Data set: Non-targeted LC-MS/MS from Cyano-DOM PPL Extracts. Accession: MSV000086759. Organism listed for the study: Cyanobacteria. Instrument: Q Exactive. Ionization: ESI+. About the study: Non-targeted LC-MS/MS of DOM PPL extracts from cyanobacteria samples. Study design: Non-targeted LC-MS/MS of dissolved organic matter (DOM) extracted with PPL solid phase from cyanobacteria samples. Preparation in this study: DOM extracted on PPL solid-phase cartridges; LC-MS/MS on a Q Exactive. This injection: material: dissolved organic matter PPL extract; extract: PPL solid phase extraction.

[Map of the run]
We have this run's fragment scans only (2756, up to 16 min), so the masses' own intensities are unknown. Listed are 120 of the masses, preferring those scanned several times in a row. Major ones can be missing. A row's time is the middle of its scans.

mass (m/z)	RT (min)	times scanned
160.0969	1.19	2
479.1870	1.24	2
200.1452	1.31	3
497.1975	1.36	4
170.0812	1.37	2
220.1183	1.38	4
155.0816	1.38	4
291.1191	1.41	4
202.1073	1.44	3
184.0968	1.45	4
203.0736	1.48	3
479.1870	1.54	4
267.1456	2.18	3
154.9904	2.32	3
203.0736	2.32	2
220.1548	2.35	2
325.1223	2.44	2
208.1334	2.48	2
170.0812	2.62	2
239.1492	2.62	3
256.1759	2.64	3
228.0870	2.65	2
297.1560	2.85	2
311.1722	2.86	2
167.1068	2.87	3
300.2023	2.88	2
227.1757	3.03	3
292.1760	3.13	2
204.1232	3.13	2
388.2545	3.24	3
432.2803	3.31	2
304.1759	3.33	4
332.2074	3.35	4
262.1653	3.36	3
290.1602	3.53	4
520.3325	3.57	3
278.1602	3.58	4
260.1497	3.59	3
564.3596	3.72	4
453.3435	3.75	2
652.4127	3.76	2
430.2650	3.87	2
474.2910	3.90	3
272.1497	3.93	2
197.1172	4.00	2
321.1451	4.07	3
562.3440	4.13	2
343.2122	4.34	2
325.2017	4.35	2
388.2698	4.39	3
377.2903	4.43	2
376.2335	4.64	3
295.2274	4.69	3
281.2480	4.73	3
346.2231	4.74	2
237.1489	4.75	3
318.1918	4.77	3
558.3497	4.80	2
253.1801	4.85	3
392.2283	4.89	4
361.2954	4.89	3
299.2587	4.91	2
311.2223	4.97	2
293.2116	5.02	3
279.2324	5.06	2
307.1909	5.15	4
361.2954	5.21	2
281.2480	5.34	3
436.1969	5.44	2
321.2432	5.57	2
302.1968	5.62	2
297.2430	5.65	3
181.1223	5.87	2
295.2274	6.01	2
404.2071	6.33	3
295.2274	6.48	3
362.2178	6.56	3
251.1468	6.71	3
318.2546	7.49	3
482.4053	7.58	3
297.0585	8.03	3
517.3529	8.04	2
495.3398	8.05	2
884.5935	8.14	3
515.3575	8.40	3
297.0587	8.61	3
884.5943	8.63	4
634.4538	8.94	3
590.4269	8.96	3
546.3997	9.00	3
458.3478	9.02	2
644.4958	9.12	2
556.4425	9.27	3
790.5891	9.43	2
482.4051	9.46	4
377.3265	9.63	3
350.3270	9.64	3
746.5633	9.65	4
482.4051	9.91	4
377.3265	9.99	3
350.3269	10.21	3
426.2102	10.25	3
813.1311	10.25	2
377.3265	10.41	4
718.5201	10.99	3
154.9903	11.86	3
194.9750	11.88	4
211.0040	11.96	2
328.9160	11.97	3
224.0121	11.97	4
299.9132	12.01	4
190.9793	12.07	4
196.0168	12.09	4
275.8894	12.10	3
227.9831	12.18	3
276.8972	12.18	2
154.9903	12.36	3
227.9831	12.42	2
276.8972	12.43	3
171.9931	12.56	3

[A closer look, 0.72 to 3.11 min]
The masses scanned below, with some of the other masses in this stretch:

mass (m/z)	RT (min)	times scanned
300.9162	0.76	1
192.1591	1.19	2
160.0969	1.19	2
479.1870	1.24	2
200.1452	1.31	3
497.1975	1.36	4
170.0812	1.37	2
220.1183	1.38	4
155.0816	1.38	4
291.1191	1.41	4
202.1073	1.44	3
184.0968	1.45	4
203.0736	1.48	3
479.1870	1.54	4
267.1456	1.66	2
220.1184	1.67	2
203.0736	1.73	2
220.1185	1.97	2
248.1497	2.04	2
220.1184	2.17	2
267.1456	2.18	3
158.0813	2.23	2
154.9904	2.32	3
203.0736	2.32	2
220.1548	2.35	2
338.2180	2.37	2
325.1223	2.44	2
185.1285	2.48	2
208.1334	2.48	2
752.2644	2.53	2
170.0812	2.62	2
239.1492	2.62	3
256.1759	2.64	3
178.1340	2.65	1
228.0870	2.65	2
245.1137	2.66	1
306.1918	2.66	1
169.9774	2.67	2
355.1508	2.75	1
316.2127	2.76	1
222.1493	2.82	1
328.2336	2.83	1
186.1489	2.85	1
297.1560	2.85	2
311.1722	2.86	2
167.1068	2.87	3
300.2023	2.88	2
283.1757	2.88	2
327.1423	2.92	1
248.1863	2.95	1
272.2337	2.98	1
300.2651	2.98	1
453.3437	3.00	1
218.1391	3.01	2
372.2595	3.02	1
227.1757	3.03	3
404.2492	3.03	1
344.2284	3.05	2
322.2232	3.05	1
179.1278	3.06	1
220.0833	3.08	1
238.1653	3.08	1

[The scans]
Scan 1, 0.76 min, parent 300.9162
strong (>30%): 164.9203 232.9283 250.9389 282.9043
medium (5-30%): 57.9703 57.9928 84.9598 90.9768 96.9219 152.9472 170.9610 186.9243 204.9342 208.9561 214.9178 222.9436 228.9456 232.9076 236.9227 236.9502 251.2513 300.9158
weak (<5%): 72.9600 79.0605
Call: Reads as inorganic or metal-containing ion.

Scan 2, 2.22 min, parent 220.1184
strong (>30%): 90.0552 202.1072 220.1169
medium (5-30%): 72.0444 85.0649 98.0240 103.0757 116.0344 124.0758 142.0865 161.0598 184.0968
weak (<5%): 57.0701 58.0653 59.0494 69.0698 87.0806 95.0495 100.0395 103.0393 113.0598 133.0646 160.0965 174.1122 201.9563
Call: C9H17NO5, seen as [M+H]+. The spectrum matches pantothenic acid, CC(C)(CO)C(O)C(=O)NCCC(=O)O (MSI level 2). A positional isomer or stereoisomer could give the same spectrum.
Annotated peaks:
- 220.1169 C9H18NO5+ precursor
- 202.1072 C9H16NO4+ loss of H2O
- 184.0968 C9H14NO3+ loss of 2 H2O
- 174.1122 C8H16NO3+ loss of CH2O2
- 160.0965 C7H14NO3+ from *CNC(=O)C(O)C(C)(C)CO
- 142.0865 C7H12NO2+ loss of C2H6O3
- 124.0758 C7H10NO+
- 116.0344 C4H6NO3+ from *C(=O)NCCC(=O)O
- 113.0598 C6H9O2+
- 103.0757 C5H11O2+ from *C(O)C(C)(C)CO
- 100.0395 C4H6NO2+
- 98.0240 C4H4NO2+
- 95.0495 C6H7O+
- 90.0552 C3H8NO2+
- 87.0806 C5H11O+
- 85.0649 C5H9O+
- 72.0444 C3H6NO+
- 69.0698 C5H9+
- 59.0494 C3H7O+
- 57.0701 C4H9+

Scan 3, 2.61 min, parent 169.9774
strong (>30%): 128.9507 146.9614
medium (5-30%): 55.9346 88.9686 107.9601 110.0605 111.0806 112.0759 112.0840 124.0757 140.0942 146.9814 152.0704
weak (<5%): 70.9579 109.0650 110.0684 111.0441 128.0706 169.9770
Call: Reads as iron adduct ion (FeC4H6N2O2+).

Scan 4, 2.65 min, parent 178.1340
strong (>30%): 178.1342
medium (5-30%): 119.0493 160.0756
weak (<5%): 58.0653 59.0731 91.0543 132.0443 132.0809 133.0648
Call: Tentative composition C10H16N3+. This scan alone may not settle the call.

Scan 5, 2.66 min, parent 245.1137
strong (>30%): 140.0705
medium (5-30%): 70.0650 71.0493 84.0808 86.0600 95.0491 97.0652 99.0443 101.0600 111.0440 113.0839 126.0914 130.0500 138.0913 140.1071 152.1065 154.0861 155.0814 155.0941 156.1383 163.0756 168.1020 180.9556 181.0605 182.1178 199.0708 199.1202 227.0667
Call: Tentative composition C10H17N2O5+.
Annotated peaks:
- 199.0708 C8H11N2O4+ loss of C2H6O
- 181.0605 C8H9N2O3+
- 168.1020 C9H14NO2+ loss of CH3NO3
- 155.0814 C7H11N2O2+ loss of C3H6O3
- 154.0861 C8H12NO2+ loss of C2H5NO3
- 152.1065 C9H14NO+ loss of CH3NO4
- 140.1071 C8H14NO+
- 140.0705 C7H10NO2+
- 138.0913 C8H12NO+
- 130.0500 C5H8NO3+
- 126.0914 C7H12NO+
- 111.0440 C6H7O2+
- 101.0600 C5H9O2+
- 99.0443 C5H7O2+
- 97.0652 C6H9O+
- 95.0491 C6H7O+
- 86.0600 C4H8NO+
- 84.0808 C5H10N+
- 71.0493 C4H7O+
- 70.0650 C4H8N+

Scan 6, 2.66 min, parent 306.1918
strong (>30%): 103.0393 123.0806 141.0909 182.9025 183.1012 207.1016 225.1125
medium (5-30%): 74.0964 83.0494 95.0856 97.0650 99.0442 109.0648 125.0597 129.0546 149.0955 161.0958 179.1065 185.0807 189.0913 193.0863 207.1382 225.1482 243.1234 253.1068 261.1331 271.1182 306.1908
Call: Tentative composition C14H28NO6+.
Annotated peaks:
- 306.1908 C14H28NO6+ precursor
- 261.1331 C12H21O6+ loss of C2H7N
- 243.1234 C12H19O5+
- 225.1482 C13H21O3+
- 225.1125 C12H17O4+
- 207.1382 C13H19O2+
- 207.1016 C12H15O3+
- 193.0863 C11H13O3+
- 189.0913 C12H13O2+
- 179.1065 C11H15O2+
- 161.0958 C11H13O+
- 149.0955 C10H13O+
- 141.0909 C8H13O2+
- 129.0546 C6H9O3+
- 125.0597 C7H9O2+
- 123.0806 C8H11O+
- 109.0648 C7H9O+
- 103.0393 C4H7O3+
- 99.0442 C5H7O2+
- 97.0650 C6H9O+
- 95.0856 C7H11+
- 83.0494 C5H7O+

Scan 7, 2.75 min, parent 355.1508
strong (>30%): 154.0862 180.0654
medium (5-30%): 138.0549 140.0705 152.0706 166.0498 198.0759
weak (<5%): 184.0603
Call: Likely formula C16H22N2O7 ([M+H]+, ion C16H23N2O7+). This scan alone may not settle the call.
Annotated peaks:
- 198.0759 C9H12NO4+
- 180.0654 C9H10NO3+
- 166.0498 C8H8NO3+
- 154.0862 C8H12NO2+
- 152.0706 C8H10NO2+
- 140.0705 C7H10NO2+
- 138.0549 C7H8NO2+

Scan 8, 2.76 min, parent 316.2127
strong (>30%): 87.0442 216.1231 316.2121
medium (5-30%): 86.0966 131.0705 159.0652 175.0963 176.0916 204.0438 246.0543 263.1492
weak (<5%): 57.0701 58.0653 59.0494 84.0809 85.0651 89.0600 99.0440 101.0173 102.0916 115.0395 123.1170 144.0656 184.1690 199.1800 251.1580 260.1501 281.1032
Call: Likely formula C16H29NO5 ([M+H]+, ion C16H30NO5+).
Chance of each structure for C16H29NO5 [M+H]+:
- COC(=O)CCC(=O)OCCN1C(C)(C)CC(O)CC1(C)C: 49%
- C=C(CC(=O)OC)OOCCN1C(C)(C)CC(O)CC1(C)C: 6%
- COC(=O)CCC(=O)OCCN1C(C)(C)CCC(O)C1(C)C: 3%
- other: 42%
Annotated peaks:
- 316.2121 C16H30NO5+ precursor
- 260.1501 C12H22NO5+ loss of C4H8
- 216.1231 C10H18NO4+
- 176.0916 C7H14NO4+
- 175.0963 C8H15O4+
- 159.0652 C7H11O4+
- 131.0705 C6H11O3+
- 123.1170 C9H15+
- 115.0395 C5H7O3+
- 99.0440 C5H7O2+
- 89.0600 C4H9O2+
- 87.0442 C4H7O2+
- 86.0966 C5H12N+
- 85.0651 C5H9O+
- 59.0494 C3H7O+
- 58.0653 C3H8N+

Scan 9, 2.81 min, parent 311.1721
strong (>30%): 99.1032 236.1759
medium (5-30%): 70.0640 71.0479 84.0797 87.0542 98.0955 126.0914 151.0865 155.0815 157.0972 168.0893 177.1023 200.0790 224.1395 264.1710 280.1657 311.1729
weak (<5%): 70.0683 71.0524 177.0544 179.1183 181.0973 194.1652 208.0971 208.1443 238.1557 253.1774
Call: Fragments with one fitting formula: 157.0972 C7H13N2O2+, 155.0815 C7H11N2O2+, 151.0865 C8H11N2O+, 126.0914 C7H12NO+. Formula: undetermined. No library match.

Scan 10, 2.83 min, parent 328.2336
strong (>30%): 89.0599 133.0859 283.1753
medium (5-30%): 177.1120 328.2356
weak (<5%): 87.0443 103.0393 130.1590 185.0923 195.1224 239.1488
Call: [M+NH4]+ of C14H30O7; best candidate, uncertain: CCOCCOCCOCCOCCOCCOCCO. Likely class: Organooxygen compounds.
Chance of each structure for C14H30O7 [M+NH4]+:
- CCOCCOCCOCCOCCOCCOCCO: 63%
- other: 37%
Annotated peaks:
- 328.2356 C14H34NO7+ precursor
- 283.1753 C12H27O7+ loss of C2H7N
- 239.1488 C10H23O6+ loss of C4H11NO
- 195.1224 C8H19O5+
- 177.1120 C8H17O4+
- 89.0599 C4H9O2+

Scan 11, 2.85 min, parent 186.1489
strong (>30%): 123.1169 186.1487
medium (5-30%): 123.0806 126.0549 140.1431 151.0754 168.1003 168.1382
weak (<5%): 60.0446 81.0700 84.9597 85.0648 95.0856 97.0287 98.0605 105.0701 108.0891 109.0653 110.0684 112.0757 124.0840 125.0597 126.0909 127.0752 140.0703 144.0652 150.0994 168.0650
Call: Likely formula C10H19NO2 ([M+H]+, ion C10H20NO2+).
Annotated peaks:
- 186.1487 C10H20NO2+ precursor
- 168.1382 C10H18NO+ loss of H2O
- 140.1431 C9H18N+ loss of CH2O2
- 127.0752 C7H11O2+ loss of C3H9N
- 126.0909 C7H12NO+ loss of C3H8O
- 123.1169 C9H15+ loss of CH5NO2
- 123.0806 C8H11O+
- 112.0757 C6H10NO+ loss of C4H10O
- 109.0653 C7H9O+
- 105.0701 C8H9+
- 98.0605 C5H8NO+ loss of C5H12O
- 97.0287 C5H5O2+
- 95.0856 C7H11+ loss of C3H9NO2
- 85.0648 C5H9O+
- 81.0700 C6H9+
- 60.0446 C2H6NO+

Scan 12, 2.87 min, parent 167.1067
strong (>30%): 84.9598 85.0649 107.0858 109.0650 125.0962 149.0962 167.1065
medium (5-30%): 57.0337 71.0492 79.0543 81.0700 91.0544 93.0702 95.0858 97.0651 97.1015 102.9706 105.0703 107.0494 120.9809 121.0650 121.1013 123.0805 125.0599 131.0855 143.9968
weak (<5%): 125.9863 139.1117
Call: Likely formula C10H14O2 ([M+H]+, ion C10H15O2+).
Annotated peaks:
- 167.1065 C10H15O2+ precursor
- 149.0962 C10H13O+ loss of H2O
- 139.1117 C9H15O+ loss of CO
- 131.0855 C10H11+ loss of 2 H2O
- 125.0962 C8H13O+ loss of C2H2O
- 125.0599 C7H9O2+ loss of C3H6
- 123.0805 C8H11O+ loss of C2H4O
- 121.1013 C9H13+ loss of CH2O2
- 121.0650 C8H9O+ loss of C2H6O
- 109.0650 C7H9O+ loss of C3H6O
- 107.0858 C8H11+ loss of C2H4O2
- 107.0494 C7H7O+ loss of C3H8O
- 105.0703 C8H9+ loss of C2H6O2
- 97.1015 C7H13+ loss of C3H2O2
- 97.0651 C6H9O+ loss of C4H6O
- 95.0858 C7H11+ loss of C3H4O2
- 93.0702 C7H9+ loss of C3H6O2
- 91.0544 C7H7+ loss of C3H8O2
- 85.0649 C5H9O+ loss of C5H6O
- 81.0700 C6H9+ loss of C4H6O2
- 79.0543 C6H7+ loss of C4H8O2
- 71.0492 C4H7O+ loss of C6H8O
- 57.0337 C3H5O+

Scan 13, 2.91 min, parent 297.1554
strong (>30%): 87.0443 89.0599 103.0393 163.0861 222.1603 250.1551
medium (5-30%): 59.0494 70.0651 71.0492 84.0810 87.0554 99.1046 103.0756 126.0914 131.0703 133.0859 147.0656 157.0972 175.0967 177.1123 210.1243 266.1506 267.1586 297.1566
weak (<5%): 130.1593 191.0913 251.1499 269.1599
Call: Reads as magnesium adduct ion (MgC15H24NO2Na+).

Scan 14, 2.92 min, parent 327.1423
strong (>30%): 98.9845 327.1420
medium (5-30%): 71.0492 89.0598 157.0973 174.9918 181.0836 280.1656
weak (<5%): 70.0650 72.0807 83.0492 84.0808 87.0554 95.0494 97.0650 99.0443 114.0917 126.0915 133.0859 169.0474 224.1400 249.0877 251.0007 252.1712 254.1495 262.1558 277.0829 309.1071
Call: Likely formula C14H24O7 ([M+Na]+, ion C14H24NaO7+).
Annotated peaks:
- 327.1420 C14H24NaO7+ precursor
- 181.0836 C8H14NaO3+
- 169.0474 C6H10NaO4+
- 99.0443 C5H7O2+
- 97.0650 C6H9O+
- 89.0598 C4H9O2+
- 71.0492 C4H7O+

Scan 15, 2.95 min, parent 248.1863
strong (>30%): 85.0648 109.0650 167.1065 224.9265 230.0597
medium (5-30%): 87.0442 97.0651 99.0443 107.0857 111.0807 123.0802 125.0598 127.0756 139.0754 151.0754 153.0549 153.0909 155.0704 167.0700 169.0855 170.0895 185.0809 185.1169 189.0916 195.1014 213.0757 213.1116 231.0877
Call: Tentative composition C12H26NO4+. Another ion of the same compound would help confirm this.

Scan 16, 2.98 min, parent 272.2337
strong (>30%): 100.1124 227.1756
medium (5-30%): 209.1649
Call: Neutral losses: C2H7N to 227.1756. Formula candidates: C14H30N3O2+, score 0.72. If right, neutral C14H29N3O2, [M+H]+. Under C14H30N3O2+: fragments: 227.1756 C12H23N2O2+, 209.1649 C12H21N2O+, 100.1124 C6H14N+. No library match.

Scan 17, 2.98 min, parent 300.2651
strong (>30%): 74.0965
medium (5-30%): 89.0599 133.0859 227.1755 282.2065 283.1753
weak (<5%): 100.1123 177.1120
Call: Fragments with one fitting formula: 89.0599 C4H9O2+, 74.0965 C4H12N+. Possible markers: 89.0599 (polyethylene glycol unit). Formula: undetermined. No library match.

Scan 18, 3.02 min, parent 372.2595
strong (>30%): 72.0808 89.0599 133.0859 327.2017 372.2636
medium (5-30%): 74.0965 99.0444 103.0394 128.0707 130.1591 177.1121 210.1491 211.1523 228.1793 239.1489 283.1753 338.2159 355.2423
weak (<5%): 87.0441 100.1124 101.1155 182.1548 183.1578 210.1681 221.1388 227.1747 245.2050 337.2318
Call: Tentative composition C16H38NO8+. Likely class: Organooxygen compounds.
Annotated peaks:
- 372.2636 C16H38NO8+ precursor
- 327.2017 C14H31O8+ loss of C2H7N
- 283.1753 C12H27O7+ loss of C4H11NO
- 239.1489 C10H23O6+
- 177.1121 C8H17O4+
- 103.0394 C4H7O3+
- 99.0444 C5H7O2+
- 89.0599 C4H9O2+
- 87.0441 C4H7O2+

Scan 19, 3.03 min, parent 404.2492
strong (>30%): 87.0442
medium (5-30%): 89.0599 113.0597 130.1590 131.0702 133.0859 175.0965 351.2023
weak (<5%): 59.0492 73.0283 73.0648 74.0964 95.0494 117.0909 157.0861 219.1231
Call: Tentative composition C16H38NO10+. Another ion of the same compound would help confirm this.
Annotated peaks:
- 351.2023 C16H31O8+ loss of 2 H2O + NH3
- 175.0965 C8H15O4+
- 131.0702 C6H11O3+
- 130.1590 C8H20N+
- 113.0597 C6H9O2+
- 89.0599 C4H9O2+
- 87.0442 C4H7O2+

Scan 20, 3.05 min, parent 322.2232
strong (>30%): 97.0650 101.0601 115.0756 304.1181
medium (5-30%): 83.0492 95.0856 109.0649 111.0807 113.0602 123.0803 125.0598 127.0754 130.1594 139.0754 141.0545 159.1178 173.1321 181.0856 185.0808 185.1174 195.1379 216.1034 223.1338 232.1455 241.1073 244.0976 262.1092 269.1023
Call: Tentative composition C15H32NO6+.
Annotated peaks:
- 232.1455 C15H20O2+•
- 223.1338 C13H19O3+
- 195.1379 C12H19O2+
- 173.1321 C13H17+
- 159.1178 C12H15+
- 141.0545 C7H9O3+
- 139.0754 C8H11O2+
- 127.0754 C7H11O2+
- 125.0598 C7H9O2+
- 123.0803 C8H11O+
- 115.0756 C6H11O2+
- 113.0602 C6H9O2+
- 111.0807 C7H11O+
- 109.0649 C7H9O+
- 101.0601 C5H9O2+
- 97.0650 C6H9O+
- 95.0856 C7H11+
- 83.0492 C5H7O+

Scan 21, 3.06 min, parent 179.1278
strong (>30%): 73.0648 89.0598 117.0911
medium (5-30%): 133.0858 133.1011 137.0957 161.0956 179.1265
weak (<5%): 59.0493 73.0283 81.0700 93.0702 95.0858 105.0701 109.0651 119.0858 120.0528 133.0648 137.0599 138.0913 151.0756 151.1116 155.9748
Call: Tentatively 2-[2-(2-Ethoxyethoxy)ethoxy]ethanol, CCOCCOCCOCCO or a related isomer (C8H18O4, [M+H]+). Likely class: Organooxygen compounds.
Chance of each structure for C8H18O4 [M+H]+:
- 2-[2-(2-Ethoxyethoxy)ethoxy]ethanol, CCOCCOCCOCCO: 29%
- other: 71%
Annotated peaks:
- 179.1265 C8H19O4+ precursor
- 117.0911 C6H13O2+ loss of C2H6O2
- 89.0598 C4H9O2+ loss of C4H10O2
- 73.0648 C4H9O+

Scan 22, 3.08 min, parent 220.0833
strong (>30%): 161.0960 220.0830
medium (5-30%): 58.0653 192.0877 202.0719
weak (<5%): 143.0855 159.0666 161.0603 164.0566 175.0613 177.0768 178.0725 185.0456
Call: Composition C9H10N5O2+; not identified further.

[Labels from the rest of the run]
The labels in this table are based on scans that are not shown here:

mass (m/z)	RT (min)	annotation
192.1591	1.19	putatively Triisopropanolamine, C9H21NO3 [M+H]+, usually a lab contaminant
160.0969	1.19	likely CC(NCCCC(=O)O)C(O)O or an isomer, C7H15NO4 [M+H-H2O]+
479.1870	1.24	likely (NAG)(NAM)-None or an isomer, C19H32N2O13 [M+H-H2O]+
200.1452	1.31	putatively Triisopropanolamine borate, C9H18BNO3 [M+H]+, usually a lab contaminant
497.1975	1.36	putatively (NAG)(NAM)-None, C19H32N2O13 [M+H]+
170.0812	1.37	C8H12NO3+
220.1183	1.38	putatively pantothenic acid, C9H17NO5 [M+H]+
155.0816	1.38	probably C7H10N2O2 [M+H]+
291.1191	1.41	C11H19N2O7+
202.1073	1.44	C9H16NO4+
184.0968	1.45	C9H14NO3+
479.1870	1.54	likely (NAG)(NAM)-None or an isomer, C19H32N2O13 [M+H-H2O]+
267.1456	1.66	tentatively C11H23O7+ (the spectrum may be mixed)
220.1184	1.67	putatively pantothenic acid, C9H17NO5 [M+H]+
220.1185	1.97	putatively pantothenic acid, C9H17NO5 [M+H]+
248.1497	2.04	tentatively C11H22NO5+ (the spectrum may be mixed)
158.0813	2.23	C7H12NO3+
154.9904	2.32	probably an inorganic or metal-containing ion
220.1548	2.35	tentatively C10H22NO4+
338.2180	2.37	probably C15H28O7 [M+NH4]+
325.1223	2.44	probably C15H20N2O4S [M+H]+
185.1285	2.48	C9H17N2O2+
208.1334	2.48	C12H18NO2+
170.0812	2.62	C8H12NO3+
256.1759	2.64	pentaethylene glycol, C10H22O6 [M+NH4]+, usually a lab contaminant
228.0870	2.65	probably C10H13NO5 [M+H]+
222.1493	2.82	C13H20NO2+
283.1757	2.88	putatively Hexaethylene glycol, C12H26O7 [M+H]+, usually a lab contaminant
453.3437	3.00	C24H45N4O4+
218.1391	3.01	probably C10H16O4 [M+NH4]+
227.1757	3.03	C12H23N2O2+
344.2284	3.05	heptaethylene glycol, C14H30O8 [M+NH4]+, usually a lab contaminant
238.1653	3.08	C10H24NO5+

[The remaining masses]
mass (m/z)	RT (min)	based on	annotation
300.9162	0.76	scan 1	probably an inorganic or metal-containing ion
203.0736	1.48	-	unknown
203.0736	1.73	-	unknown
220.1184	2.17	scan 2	putatively pantothenic acid, C9H17NO5 [M+H]+
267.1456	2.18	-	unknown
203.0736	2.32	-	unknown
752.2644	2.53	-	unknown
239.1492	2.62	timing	probably [M+H]+ of the molecule that gives 256.1759 (pentaethylene glycol), usually a lab contaminant
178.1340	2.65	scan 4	tentatively C10H16N3+
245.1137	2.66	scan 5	tentatively C10H17N2O5+
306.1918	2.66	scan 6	tentatively C14H28NO6+
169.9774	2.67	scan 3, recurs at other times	probably an iron adduct ion (perhaps background, or a peak's tail)
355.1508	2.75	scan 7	probably C16H22N2O7 [M+H]+
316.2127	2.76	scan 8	probably C16H29NO5 [M+H]+
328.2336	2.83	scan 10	tentatively CCOCCOCCOCCOCCOCCOCCO, C14H30O7 [M+NH4]+, usually a lab contaminant
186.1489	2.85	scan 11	probably C10H19NO2 [M+H]+
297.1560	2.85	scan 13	probably a magnesium adduct ion
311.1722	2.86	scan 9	unknown
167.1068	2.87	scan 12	probably C10H14O2 [M+H]+
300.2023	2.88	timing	probably [M+NH4]+ of the molecule that gives 283.1757 (putatively Hexaethylene glycol), usually a lab contaminant
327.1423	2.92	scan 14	probably C14H24O7 [M+Na]+
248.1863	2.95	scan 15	tentatively C12H26NO4+
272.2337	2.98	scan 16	unknown
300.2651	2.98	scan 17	unknown
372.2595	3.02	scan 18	tentatively C16H38NO8+
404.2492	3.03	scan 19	tentatively C16H38NO10+
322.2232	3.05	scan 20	tentatively C15H32NO6+
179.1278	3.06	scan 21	tentatively 2-[2-(2-Ethoxyethoxy)ethoxy]ethanol or an isomer, C8H18O4 [M+H]+, usually a lab contaminant
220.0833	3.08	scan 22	probably C9H10N5O2+

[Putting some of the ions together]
- At 2.64 min, 2 masses probably come from one molecule, pentaethylene glycol (C10H22O6), usually a lab contaminant: 256.1759 [M+NH4]+ and 239.1492 [M+H]+.
- At 2.88 min, 2 masses probably come from one molecule, putatively Hexaethylene glycol (C12H26O7), usually a lab contaminant: 283.1757 [M+H]+ and 300.2023 [M+NH4]+.